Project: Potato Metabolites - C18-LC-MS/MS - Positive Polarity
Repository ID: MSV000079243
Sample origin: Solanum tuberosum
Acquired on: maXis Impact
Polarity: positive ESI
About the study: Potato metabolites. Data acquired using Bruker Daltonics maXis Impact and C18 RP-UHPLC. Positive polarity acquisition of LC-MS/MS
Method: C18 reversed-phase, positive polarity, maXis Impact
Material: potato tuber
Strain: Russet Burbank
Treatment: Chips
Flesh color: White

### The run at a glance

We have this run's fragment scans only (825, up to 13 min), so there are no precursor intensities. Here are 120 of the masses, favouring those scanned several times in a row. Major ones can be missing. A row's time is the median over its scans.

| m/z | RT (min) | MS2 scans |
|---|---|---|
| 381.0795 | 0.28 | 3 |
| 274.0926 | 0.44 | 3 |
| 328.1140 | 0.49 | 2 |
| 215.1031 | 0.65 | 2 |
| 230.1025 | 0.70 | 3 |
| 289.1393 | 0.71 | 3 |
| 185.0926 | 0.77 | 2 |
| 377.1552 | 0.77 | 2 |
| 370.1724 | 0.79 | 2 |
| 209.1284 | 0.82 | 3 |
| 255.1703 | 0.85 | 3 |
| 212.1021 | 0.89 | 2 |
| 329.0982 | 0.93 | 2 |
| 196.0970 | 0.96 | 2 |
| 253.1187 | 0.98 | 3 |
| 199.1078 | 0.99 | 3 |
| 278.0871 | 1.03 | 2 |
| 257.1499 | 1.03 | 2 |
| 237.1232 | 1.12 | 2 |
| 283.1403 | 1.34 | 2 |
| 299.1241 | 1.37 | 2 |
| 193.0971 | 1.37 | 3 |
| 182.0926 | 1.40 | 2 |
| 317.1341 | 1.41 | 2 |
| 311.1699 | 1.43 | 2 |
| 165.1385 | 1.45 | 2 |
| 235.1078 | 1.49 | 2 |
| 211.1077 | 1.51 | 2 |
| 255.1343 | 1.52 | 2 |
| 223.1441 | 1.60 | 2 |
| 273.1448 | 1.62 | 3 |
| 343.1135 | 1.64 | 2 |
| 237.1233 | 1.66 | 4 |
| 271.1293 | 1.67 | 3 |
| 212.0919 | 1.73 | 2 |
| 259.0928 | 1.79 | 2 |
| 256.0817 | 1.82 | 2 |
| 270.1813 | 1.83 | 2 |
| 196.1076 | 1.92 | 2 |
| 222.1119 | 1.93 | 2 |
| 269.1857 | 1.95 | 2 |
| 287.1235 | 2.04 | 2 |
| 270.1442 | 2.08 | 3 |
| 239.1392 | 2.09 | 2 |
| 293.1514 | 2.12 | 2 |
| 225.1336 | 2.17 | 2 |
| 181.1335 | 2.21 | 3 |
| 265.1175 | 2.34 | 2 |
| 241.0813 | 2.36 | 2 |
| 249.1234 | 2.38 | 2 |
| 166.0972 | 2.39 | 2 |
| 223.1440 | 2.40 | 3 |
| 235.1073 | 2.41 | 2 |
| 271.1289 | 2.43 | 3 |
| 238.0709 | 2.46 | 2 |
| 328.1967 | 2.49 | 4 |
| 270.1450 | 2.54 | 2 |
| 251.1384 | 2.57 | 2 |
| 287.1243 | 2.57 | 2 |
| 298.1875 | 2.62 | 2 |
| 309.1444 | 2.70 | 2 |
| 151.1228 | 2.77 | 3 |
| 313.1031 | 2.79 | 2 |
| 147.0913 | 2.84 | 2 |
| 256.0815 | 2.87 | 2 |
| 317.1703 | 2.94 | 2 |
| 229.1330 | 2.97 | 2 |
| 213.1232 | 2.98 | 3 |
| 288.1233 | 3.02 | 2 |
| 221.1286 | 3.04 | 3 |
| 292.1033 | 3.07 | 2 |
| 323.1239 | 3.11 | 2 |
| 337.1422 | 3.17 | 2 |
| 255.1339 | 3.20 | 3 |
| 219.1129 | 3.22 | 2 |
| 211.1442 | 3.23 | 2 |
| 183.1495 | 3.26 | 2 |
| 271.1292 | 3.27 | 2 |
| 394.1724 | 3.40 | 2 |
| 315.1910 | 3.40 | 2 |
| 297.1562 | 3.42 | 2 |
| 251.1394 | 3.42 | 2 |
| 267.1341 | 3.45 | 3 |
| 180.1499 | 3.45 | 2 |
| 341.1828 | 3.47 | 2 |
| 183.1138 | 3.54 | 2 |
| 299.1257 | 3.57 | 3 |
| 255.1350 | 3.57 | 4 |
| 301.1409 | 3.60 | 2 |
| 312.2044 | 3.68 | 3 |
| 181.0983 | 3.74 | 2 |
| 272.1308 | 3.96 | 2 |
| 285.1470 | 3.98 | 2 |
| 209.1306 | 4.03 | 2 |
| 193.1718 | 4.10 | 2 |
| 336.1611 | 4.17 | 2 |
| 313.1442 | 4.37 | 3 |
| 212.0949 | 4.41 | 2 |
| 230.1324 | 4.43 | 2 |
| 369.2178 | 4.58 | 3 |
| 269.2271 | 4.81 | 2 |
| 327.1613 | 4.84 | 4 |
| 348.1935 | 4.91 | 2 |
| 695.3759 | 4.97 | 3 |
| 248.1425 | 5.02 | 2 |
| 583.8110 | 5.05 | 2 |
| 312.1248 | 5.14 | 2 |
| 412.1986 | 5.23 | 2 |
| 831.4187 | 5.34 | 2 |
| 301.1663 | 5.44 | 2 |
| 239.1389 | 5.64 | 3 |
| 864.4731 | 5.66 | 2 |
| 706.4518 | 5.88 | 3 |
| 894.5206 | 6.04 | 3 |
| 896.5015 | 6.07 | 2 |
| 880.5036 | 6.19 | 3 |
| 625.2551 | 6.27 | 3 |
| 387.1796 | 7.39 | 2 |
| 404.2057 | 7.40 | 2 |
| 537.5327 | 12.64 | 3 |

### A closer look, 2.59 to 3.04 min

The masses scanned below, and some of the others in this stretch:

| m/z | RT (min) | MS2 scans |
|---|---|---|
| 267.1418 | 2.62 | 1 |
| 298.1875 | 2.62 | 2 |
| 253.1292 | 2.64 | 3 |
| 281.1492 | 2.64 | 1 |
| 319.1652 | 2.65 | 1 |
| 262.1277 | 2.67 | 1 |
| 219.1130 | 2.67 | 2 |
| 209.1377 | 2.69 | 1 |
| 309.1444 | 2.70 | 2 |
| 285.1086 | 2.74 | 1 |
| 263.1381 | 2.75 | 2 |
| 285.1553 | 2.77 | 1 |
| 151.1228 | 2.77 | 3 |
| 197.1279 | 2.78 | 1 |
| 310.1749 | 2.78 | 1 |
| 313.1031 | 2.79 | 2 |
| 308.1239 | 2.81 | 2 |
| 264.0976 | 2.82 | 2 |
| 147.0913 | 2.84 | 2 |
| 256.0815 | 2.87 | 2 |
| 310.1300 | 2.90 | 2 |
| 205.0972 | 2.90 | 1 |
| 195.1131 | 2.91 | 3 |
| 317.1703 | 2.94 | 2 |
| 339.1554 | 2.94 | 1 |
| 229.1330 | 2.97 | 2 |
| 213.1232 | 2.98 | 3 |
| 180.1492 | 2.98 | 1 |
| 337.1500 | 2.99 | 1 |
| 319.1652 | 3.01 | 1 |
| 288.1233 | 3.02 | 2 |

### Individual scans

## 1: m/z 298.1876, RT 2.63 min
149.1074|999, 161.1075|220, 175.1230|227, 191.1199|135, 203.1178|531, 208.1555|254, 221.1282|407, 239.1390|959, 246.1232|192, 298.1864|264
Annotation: Ion formula probably C13H24N5O3+. Confidence 0.51.
Peak assignments:
  298.1864 C13H24N5O3+ precursor
  239.1390 C12H19N2O3+ loss of CH5N3
  221.1282 C12H17N2O2+ loss of CH7N3O
  208.1555 C10H18N5+ loss of C3H6O3
  203.1178 C12H15N2O+
  175.1230 C11H15N2+
  161.1075 C10H13N2+
  149.1074 C9H13N2+

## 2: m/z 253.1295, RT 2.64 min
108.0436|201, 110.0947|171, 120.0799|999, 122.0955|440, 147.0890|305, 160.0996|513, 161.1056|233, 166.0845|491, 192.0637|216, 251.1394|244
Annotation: Ion formula probably C11H17N4O3+. Confidence 0.56.
Peak assignments:
  192.0637 C8H8N4O2+•
  166.0845 C7H10N4O+•
  160.0996 C10H12N2+•
  122.0955 C8H12N+
  120.0799 C8H10N+
  108.0436 C6H6NO+

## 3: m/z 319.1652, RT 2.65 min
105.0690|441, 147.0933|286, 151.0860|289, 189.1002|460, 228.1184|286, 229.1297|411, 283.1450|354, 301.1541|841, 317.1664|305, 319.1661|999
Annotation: C17H23N2O4+; most likely C17H22N2O4 as [M+H]+. No structure assigned.

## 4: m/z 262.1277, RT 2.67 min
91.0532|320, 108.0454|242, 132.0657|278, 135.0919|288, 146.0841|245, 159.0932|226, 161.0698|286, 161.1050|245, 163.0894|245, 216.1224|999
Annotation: Neutral losses: CH2O2 to 216.1224. Tentative formulas, best first: C11H20NO6+, score 0.66. If right, neutral C11H19NO6, [M+H]+. If C11H20NO6+: peaks explained: 216.1224 C10H18NO4+, 132.0657 C5H10NO3+, 108.0454 C6H6NO+, 91.0532 C7H7+.

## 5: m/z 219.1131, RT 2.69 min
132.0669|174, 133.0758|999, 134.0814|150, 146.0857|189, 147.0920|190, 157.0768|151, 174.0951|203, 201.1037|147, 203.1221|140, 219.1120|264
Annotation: Ion formula C12H15N2O2+; adduct and structure open. Confidence 0.93.
Peak assignments:
  219.1120 C12H15N2O2+ precursor
  157.0768 C10H9N2+ loss of C2H6O2
  133.0758 C8H9N2+ loss of C4H6O2
  132.0669 C8H8N2+•

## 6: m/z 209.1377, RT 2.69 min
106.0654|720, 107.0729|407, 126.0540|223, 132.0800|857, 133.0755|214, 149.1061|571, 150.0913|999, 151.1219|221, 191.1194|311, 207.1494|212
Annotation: Small ions: 133.0755 C8H9N2+.

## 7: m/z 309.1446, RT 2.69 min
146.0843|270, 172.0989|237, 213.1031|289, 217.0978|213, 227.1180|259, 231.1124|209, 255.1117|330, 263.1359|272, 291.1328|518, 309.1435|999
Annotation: C15H21N2O5+; most likely C15H20N2O5 as [M+H]+. No structure assigned. Confidence 0.82.
Peak assignments:
  309.1435 C15H21N2O5+ precursor
  291.1328 C15H19N2O4+ loss of H2O
  255.1117 C15H15N2O2+ loss of 3 H2O
  231.1124 C13H15N2O2+ loss of C2H6O3
  227.1180 C14H15N2O+
  217.0978 C12H13N2O2+ loss of C3H8O3
  213.1031 C13H13N2O+
  172.0989 C11H12N2+•
  146.0843 C9H10N2+•

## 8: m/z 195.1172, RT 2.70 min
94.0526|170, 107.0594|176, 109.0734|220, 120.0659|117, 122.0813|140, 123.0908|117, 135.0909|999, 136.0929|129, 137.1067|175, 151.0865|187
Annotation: No confident match or formula.

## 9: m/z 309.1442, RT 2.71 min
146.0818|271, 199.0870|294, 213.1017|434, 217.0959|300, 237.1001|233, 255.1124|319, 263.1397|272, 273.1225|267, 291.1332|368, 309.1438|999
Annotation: C15H21N2O5+; most likely C15H20N2O5 as [M+H]+. No structure assigned. Confidence 0.82.
Peak assignments:
  309.1438 C15H21N2O5+ precursor
  291.1332 C15H19N2O4+ loss of H2O
  273.1225 C15H17N2O3+ loss of 2 H2O
  263.1397 C14H19N2O3+ loss of CH2O2
  255.1124 C15H15N2O2+ loss of 3 H2O
  237.1001 C12H15NO4+•
  217.0959 C12H13N2O2+ loss of C3H8O3
  213.1017 C13H13N2O+
  199.0870 C12H11N2O+
  146.0818 C6H12NO3+

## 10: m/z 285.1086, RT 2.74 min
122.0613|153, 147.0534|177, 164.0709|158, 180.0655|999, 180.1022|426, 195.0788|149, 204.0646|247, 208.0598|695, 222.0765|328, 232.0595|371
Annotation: Ion formula C12H17N2O6+; adduct and structure open. Confidence 0.94.
Peak assignments:
  232.0595 C12H10NO4+ loss of 2 H2O + NH3
  222.0765 C11H12NO4+ loss of CH5NO2
  208.0598 C10H10NO4+ loss of C2H7NO2
  204.0646 C11H10NO3+
  180.1022 C10H14NO2+
  180.0655 C9H10NO3+
  164.0709 C9H10NO2+

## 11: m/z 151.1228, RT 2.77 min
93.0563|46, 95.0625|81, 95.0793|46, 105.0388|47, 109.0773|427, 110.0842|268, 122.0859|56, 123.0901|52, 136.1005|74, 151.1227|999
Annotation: C9H15N2+; most likely C9H14N2 as [M+H]+. No structure assigned.

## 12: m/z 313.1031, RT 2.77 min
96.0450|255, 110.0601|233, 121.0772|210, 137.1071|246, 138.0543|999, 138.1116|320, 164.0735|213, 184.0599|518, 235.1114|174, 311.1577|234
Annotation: Neutral losses: C5H7NO3 to 184.0599. Small ions: 137.1071 C8H13N2+, 96.0450 C5H6NO+.

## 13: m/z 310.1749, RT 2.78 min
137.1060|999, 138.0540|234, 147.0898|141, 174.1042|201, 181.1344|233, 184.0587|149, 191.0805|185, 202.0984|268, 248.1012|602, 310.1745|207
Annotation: Tentative formulas, best first: C15H24N3O4+, score 0.08.

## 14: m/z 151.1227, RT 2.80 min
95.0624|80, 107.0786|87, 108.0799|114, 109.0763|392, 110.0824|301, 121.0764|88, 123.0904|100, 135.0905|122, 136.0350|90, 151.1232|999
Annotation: C9H15N2+; most likely C9H14N2 as [M+H]+. No structure assigned.

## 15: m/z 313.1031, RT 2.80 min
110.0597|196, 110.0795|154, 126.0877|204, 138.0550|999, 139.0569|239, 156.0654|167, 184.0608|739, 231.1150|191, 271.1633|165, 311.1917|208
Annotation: Ion formula probably C13H17N2O7+.

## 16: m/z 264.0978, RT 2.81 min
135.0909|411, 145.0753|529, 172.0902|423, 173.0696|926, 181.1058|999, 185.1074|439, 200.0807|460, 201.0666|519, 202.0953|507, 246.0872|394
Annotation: Ion formula probably C12H14N3O4+.

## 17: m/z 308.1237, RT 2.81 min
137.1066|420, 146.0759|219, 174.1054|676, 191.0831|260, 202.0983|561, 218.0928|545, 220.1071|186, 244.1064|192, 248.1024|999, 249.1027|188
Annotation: C14H18N3O5+; most likely C14H17N3O5 as [M+H]+. No structure assigned. Confidence 0.89.
Peak assignments:
  248.1024 C12H14N3O3+ loss of C2H4O2
  244.1064 C13H14N3O2+ loss of CH2O2 + H2O
  220.1071 C11H14N3O2+ loss of C3H4O3
  218.0928 C11H12N3O2+ loss of C3H6O3
  202.0983 C11H12N3O+
  137.1066 C8H13N2+

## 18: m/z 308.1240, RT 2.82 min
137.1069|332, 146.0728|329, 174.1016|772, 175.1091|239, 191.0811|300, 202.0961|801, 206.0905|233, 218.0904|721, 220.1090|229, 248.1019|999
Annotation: Ion formula probably C14H18N3O5+. Confidence 0.68.
Peak assignments:
  248.1019 C12H14N3O3+ loss of C2H4O2
  202.0961 C11H12N3O+
  191.0811 C10H11N2O2+
  175.1091 C10H13N3+•
  174.1016 C10H12N3+
  146.0728 C10H10O+•
  137.1069 C8H13N2+

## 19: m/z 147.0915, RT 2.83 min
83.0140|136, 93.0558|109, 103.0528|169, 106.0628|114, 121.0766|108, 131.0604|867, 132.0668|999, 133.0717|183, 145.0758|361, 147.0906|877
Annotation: Ion formula C9H11N2+; adduct and structure open. May be an in-source fragment. Confidence 0.94.
Peak assignments:
  132.0668 C8H8N2+•
  131.0604 C8H7N2+ loss of CH4
  121.0766 C7H9N2+ loss of C2H2

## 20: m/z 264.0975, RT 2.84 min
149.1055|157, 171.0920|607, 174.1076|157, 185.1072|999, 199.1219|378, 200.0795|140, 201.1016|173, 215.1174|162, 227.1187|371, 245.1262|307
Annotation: C12H14N3O4+; most likely C12H13N3O4 as [M+H]+. No structure assigned.

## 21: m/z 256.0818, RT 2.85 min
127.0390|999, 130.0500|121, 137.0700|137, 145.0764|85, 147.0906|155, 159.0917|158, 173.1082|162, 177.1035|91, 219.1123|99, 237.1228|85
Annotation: C11H14NO6+; most likely C11H13NO6 as [M+H]+. No structure assigned. Confidence 0.79.
Peak assignments:
  130.0500 C5H8NO3+
  127.0390 C6H7O3+

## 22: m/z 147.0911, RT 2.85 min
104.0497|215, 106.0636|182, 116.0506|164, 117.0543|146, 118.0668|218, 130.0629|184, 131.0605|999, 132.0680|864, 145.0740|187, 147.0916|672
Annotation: Ion formula C9H11N2+; adduct and structure open. May be an in-source fragment. Confidence 0.90.
Peak assignments:
  132.0680 C8H8N2+•
  131.0605 C8H7N2+ loss of CH4
  116.0506 C8H6N+ loss of CH5N
  104.0497 C7H6N+ loss of C2H5N

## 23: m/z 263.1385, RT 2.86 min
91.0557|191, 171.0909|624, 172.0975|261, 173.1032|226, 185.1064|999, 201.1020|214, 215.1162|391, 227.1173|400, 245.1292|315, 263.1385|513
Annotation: Ion formula probably C14H19N2O3+. Confidence 0.78.
Peak assignments:
  263.1385 C14H19N2O3+ precursor
  245.1292 C14H17N2O2+ loss of H2O
  227.1173 C14H15N2O+ loss of 2 H2O
  215.1162 C13H15N2O+ loss of CH4O2
  201.1020 C12H13N2O+ loss of C2H6O2
  185.1064 C12H13N2+ loss of C2H6O3
  172.0975 C8H14NO3+ loss of C6H5N
  171.0909 C11H11N2+ loss of C3H8O3

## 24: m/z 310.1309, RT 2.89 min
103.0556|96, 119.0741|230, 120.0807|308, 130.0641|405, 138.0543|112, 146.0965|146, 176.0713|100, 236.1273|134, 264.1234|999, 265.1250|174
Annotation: C15H20NO6+; most likely C15H19NO6 as [M+H]+. No structure assigned. A better scan would help confirm this. Confidence 0.71.
Peak assignments:
  264.1234 C14H18NO4+ loss of CH2O2
  236.1273 C13H18NO3+ loss of C2H2O3
  176.0713 C10H10NO2+
  146.0965 C10H12N+
  138.0543 C7H8NO2+
  130.0641 C9H8N+
  120.0807 C8H10N+

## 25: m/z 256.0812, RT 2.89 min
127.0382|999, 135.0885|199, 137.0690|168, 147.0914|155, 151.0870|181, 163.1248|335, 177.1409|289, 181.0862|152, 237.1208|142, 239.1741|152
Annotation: Ion formula probably C11H14NO6+. A better scan would help confirm this.

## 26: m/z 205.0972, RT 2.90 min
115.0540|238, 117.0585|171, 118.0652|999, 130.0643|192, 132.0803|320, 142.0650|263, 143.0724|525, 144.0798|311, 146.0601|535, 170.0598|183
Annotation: Tryptophan, C11H12N2O2, [M+H]+, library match (level 2). SMILES c1[nH]c2ccccc2c1CC(N)C(=O)O.
Peak assignments:
  170.0598 C11H8NO+ loss of H2O + NH3
  146.0601 C9H8NO+ loss of C2H5NO
  144.0798 C10H10N+ loss of CH3NO2
  143.0724 C10H9N+•
  142.0650 C10H8N+ loss of CH5NO2
  132.0803 C9H10N+ loss of C2H3NO2
  130.0643 C9H8N+ indolylmethyl (quinolinium)
  118.0652 C8H8N+ loss of C3H5NO2
  115.0540 C9H7+ loss of C2H6N2O2

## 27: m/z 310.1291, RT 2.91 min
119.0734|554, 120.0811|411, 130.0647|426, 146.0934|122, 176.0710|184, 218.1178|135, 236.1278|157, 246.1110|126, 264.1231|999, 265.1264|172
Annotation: C15H20NO6+; most likely C15H19NO6 as [M+H]+. No structure assigned. Confidence 0.79.
Peak assignments:
  264.1231 C14H18NO4+ loss of CH2O2
  246.1110 C14H16NO3+ loss of CH2O2 + H2O
  236.1278 C13H18NO3+ loss of C2H2O3
  218.1178 C13H16NO2+ loss of C2H4O4
  176.0710 C10H10NO2+
  130.0647 C9H8N+
  120.0811 C8H10N+
  119.0734 C8H9N+•

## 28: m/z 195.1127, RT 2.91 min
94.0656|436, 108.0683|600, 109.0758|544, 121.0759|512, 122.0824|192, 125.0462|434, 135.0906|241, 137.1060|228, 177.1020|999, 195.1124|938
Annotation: Ion formula C10H15N2O2+; adduct and structure open. Confidence 1.00.
Peak assignments:
  195.1124 C10H15N2O2+ precursor
  177.1020 C10H13N2O+ loss of H2O
  137.1060 C8H13N2+ loss of C2H2O2
  125.0462 C6H7NO2+•
  121.0759 C7H9N2+ loss of C3H6O2
  109.0758 C6H9N2+ loss of C4H6O2
  108.0683 C6H8N2+•
  94.0656 C6H8N+

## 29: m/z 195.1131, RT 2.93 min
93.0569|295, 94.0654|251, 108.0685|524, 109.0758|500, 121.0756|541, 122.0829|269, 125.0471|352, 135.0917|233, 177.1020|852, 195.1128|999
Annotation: Ion formula C10H15N2O2+; adduct and structure open. Confidence 1.00. Class: Carboxylic acids and derivatives.
Peak assignments:
  195.1128 C10H15N2O2+ precursor
  177.1020 C10H13N2O+ loss of H2O
  125.0471 C6H7NO2+•
  122.0829 C7H10N2+•
  121.0756 C7H9N2+ loss of C3H6O2
  109.0758 C6H9N2+ loss of C4H6O2
  108.0685 C6H8N2+•
  94.0654 C6H8N+
  93.0569 C6H7N+•

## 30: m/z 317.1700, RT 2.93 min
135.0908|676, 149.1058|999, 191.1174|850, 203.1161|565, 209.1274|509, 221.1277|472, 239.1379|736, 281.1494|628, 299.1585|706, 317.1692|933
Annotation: C14H25N2O6+; most likely C14H24N2O6 as [M+H]+. No structure assigned. Confidence 0.95.
Peak assignments:
  317.1692 C14H25N2O6+ precursor
  299.1585 C14H23N2O5+ loss of H2O
  281.1494 C14H21N2O4+ loss of 2 H2O
  239.1379 C12H19N2O3+ loss of C2H6O3
  221.1277 C12H17N2O2+
  209.1274 C11H17N2O2+
  191.1174 C11H15N2O+

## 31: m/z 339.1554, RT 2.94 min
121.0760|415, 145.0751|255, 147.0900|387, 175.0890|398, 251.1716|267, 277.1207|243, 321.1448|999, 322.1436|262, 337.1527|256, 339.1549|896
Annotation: Ion formula probably C14H24N2NaO6+. This ion alone may not settle the call.

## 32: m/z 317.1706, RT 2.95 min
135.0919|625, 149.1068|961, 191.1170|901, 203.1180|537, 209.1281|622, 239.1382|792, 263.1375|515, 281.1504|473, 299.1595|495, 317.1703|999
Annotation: C14H25N2O6+; most likely C14H24N2O6 as [M+H]+. No structure assigned. Confidence 0.96.
Peak assignments:
  317.1703 C14H25N2O6+ precursor
  299.1595 C14H23N2O5+ loss of H2O
  281.1504 C14H21N2O4+ loss of 2 H2O
  263.1375 C14H19N2O3+ loss of 3 H2O
  239.1382 C12H19N2O3+ loss of C2H6O3
  209.1281 C11H17N2O2+
  203.1180 C12H15N2O+
  191.1170 C11H15N2O+
  149.1068 C9H13N2+

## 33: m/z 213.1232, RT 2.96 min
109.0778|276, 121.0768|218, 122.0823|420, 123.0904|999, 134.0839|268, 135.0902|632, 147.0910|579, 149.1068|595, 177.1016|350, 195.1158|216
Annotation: C10H17N2O3+; most likely C10H16N2O3 as [M+H]+. No structure assigned. Confidence 0.95.
Peak assignments:
  177.1016 C10H13N2O+ loss of 2 H2O
  149.1068 C9H13N2+ loss of CH2O2 + H2O
  134.0839 C8H10N2+•
  123.0904 C7H11N2+ loss of C3H6O3
  122.0823 C4H12NO3+ loss of C6H5N
  121.0768 C7H9N2+ loss of C3H8O3
Ranked candidates for C10H16N2O3 [M+H]+:
  0.13 4-(5,6-dimethylpyrazin-2-yl)butane-1,2,3-triol, Cc1ncc(CC(O)C(O)CO)nc1C
  0.06 Cc1cnc(C)c(CC(O)C(O)CO)n1 (in silico)
  0.03 Cc1cnc(CC(O)C(O)CO)c(C)n1 (in silico)
  0.78 other

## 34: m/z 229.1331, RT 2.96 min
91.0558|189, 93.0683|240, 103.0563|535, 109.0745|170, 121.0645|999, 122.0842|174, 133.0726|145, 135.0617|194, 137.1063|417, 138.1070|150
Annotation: C14H17N2O+; most likely C14H16N2O as [M+H]+. No structure assigned.

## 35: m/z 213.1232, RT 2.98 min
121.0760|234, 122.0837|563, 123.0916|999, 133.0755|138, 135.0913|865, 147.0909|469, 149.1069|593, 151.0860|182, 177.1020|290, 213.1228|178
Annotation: C10H17N2O3+; most likely C10H16N2O3 as [M+H]+. No structure assigned. Confidence 0.98. Class: Diazines.
Peak assignments:
  213.1228 C10H17N2O3+ precursor
  177.1020 C10H13N2O+ loss of 2 H2O
  151.0860 C8H11N2O+ loss of C2H6O2
  149.1069 C9H13N2+ loss of CH2O2 + H2O
  133.0755 C8H9N2+
  123.0916 C7H11N2+ loss of C3H6O3
  122.0837 C7H10N2+•
  121.0760 C7H9N2+ loss of C3H8O3
Ranked candidates for C10H16N2O3 [M+H]+:
  0.13 4-(5,6-dimethylpyrazin-2-yl)butane-1,2,3-triol, Cc1ncc(CC(O)C(O)CO)nc1C
  0.06 Cc1cnc(C)c(CC(O)C(O)CO)n1 (in silico)
  0.03 Cc1cnc(CC(O)C(O)CO)c(C)n1 (in silico)
  0.78 other

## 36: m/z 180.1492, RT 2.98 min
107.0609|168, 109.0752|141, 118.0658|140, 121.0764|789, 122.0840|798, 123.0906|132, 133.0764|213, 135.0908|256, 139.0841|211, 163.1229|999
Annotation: C10H18N3+; most likely C10H17N3 as [M+H]+. No structure assigned. Confidence 0.90.
Peak assignments:
  163.1229 C10H15N2+ loss of NH3
  123.0906 C7H11N2+ loss of C3H7N
  122.0840 C7H10N2+•
  121.0764 C7H9N2+ loss of C3H9N
  109.0752 C6H9N2+ loss of C4H9N
  107.0609 C6H7N2+ loss of C4H11N

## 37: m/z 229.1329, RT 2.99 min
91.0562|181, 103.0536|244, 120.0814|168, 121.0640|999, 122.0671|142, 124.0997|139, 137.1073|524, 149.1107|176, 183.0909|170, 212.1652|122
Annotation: C14H17N2O+; most likely C14H16N2O as [M+H]+. No structure assigned. Confidence 0.71.
Peak assignments:
  183.0909 C12H11N2+ loss of C2H6O
  137.1073 C8H13N2+ loss of C6H4O
  121.0640 C8H9O+
  120.0814 C8H10N+
  103.0536 C8H7+

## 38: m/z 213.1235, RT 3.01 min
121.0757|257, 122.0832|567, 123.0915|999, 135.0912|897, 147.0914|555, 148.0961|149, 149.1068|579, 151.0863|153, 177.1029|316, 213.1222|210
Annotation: C10H17N2O3+; most likely C10H16N2O3 as [M+H]+. No structure assigned. Confidence 0.99. Class: Diazines.
Peak assignments:
  213.1222 C10H17N2O3+ precursor
  177.1029 C10H13N2O+ loss of 2 H2O
  151.0863 C8H11N2O+ loss of C2H6O2
  149.1068 C9H13N2+ loss of CH2O2 + H2O
  123.0915 C7H11N2+ loss of C3H6O3
  122.0832 C7H10N2+•
  121.0757 C7H9N2+ loss of C3H8O3
Ranked candidates for C10H16N2O3 [M+H]+:
  0.13 4-(5,6-dimethylpyrazin-2-yl)butane-1,2,3-triol, Cc1ncc(CC(O)C(O)CO)nc1C
  0.06 Cc1cnc(C)c(CC(O)C(O)CO)n1 (in silico)
  0.03 Cc1cnc(CC(O)C(O)CO)c(C)n1 (in silico)
  0.78 other

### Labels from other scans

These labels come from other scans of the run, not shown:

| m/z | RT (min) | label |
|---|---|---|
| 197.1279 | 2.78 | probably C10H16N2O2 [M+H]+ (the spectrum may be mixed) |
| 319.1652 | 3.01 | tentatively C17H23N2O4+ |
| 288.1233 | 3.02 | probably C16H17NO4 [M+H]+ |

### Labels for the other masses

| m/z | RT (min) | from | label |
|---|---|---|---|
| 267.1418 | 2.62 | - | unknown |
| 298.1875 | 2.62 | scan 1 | tentatively C13H24N5O3+ |
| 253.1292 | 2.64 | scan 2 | tentatively C11H17N4O3+ |
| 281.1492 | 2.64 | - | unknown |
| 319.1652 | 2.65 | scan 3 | probably C17H22N2O4 [M+H]+ |
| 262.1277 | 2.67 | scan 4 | unknown |
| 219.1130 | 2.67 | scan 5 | C12H15N2O2+ |
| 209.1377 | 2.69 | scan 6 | unknown |
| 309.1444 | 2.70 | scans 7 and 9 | probably C15H20N2O5 [M+H]+ |
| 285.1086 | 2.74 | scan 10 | C12H17N2O6+ |
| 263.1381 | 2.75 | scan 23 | tentatively C14H19N2O3+ |
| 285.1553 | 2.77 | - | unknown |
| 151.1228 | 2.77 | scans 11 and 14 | probably C9H14N2 [M+H]+ |
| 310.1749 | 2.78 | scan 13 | unknown |
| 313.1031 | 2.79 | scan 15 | tentatively C13H17N2O7+ |
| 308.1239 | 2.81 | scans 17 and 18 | probably C14H17N3O5 [M+H]+ |
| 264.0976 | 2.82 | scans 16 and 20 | probably C12H13N3O4 [M+H]+ |
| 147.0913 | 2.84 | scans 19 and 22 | probably C9H11N2+ |
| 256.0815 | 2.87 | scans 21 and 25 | probably C11H13NO6 [M+H]+ |
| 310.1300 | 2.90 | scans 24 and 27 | probably C15H19NO6 [M+H]+ |
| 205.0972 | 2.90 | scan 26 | putatively Tryptophan, C11H12N2O2 [M+H]+ |
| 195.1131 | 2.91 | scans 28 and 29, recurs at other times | C10H15N2O2+ (perhaps background, or a peak's tail) |
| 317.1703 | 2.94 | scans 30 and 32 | probably C14H24N2O6 [M+H]+ |
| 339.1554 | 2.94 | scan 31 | tentatively C14H24N2NaO6+ |
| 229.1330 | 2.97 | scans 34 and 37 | probably C14H16N2O [M+H]+ |
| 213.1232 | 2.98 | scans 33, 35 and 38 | probably C10H16N2O3 [M+H]+ |
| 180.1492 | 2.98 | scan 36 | probably C10H17N3 [M+H]+ |
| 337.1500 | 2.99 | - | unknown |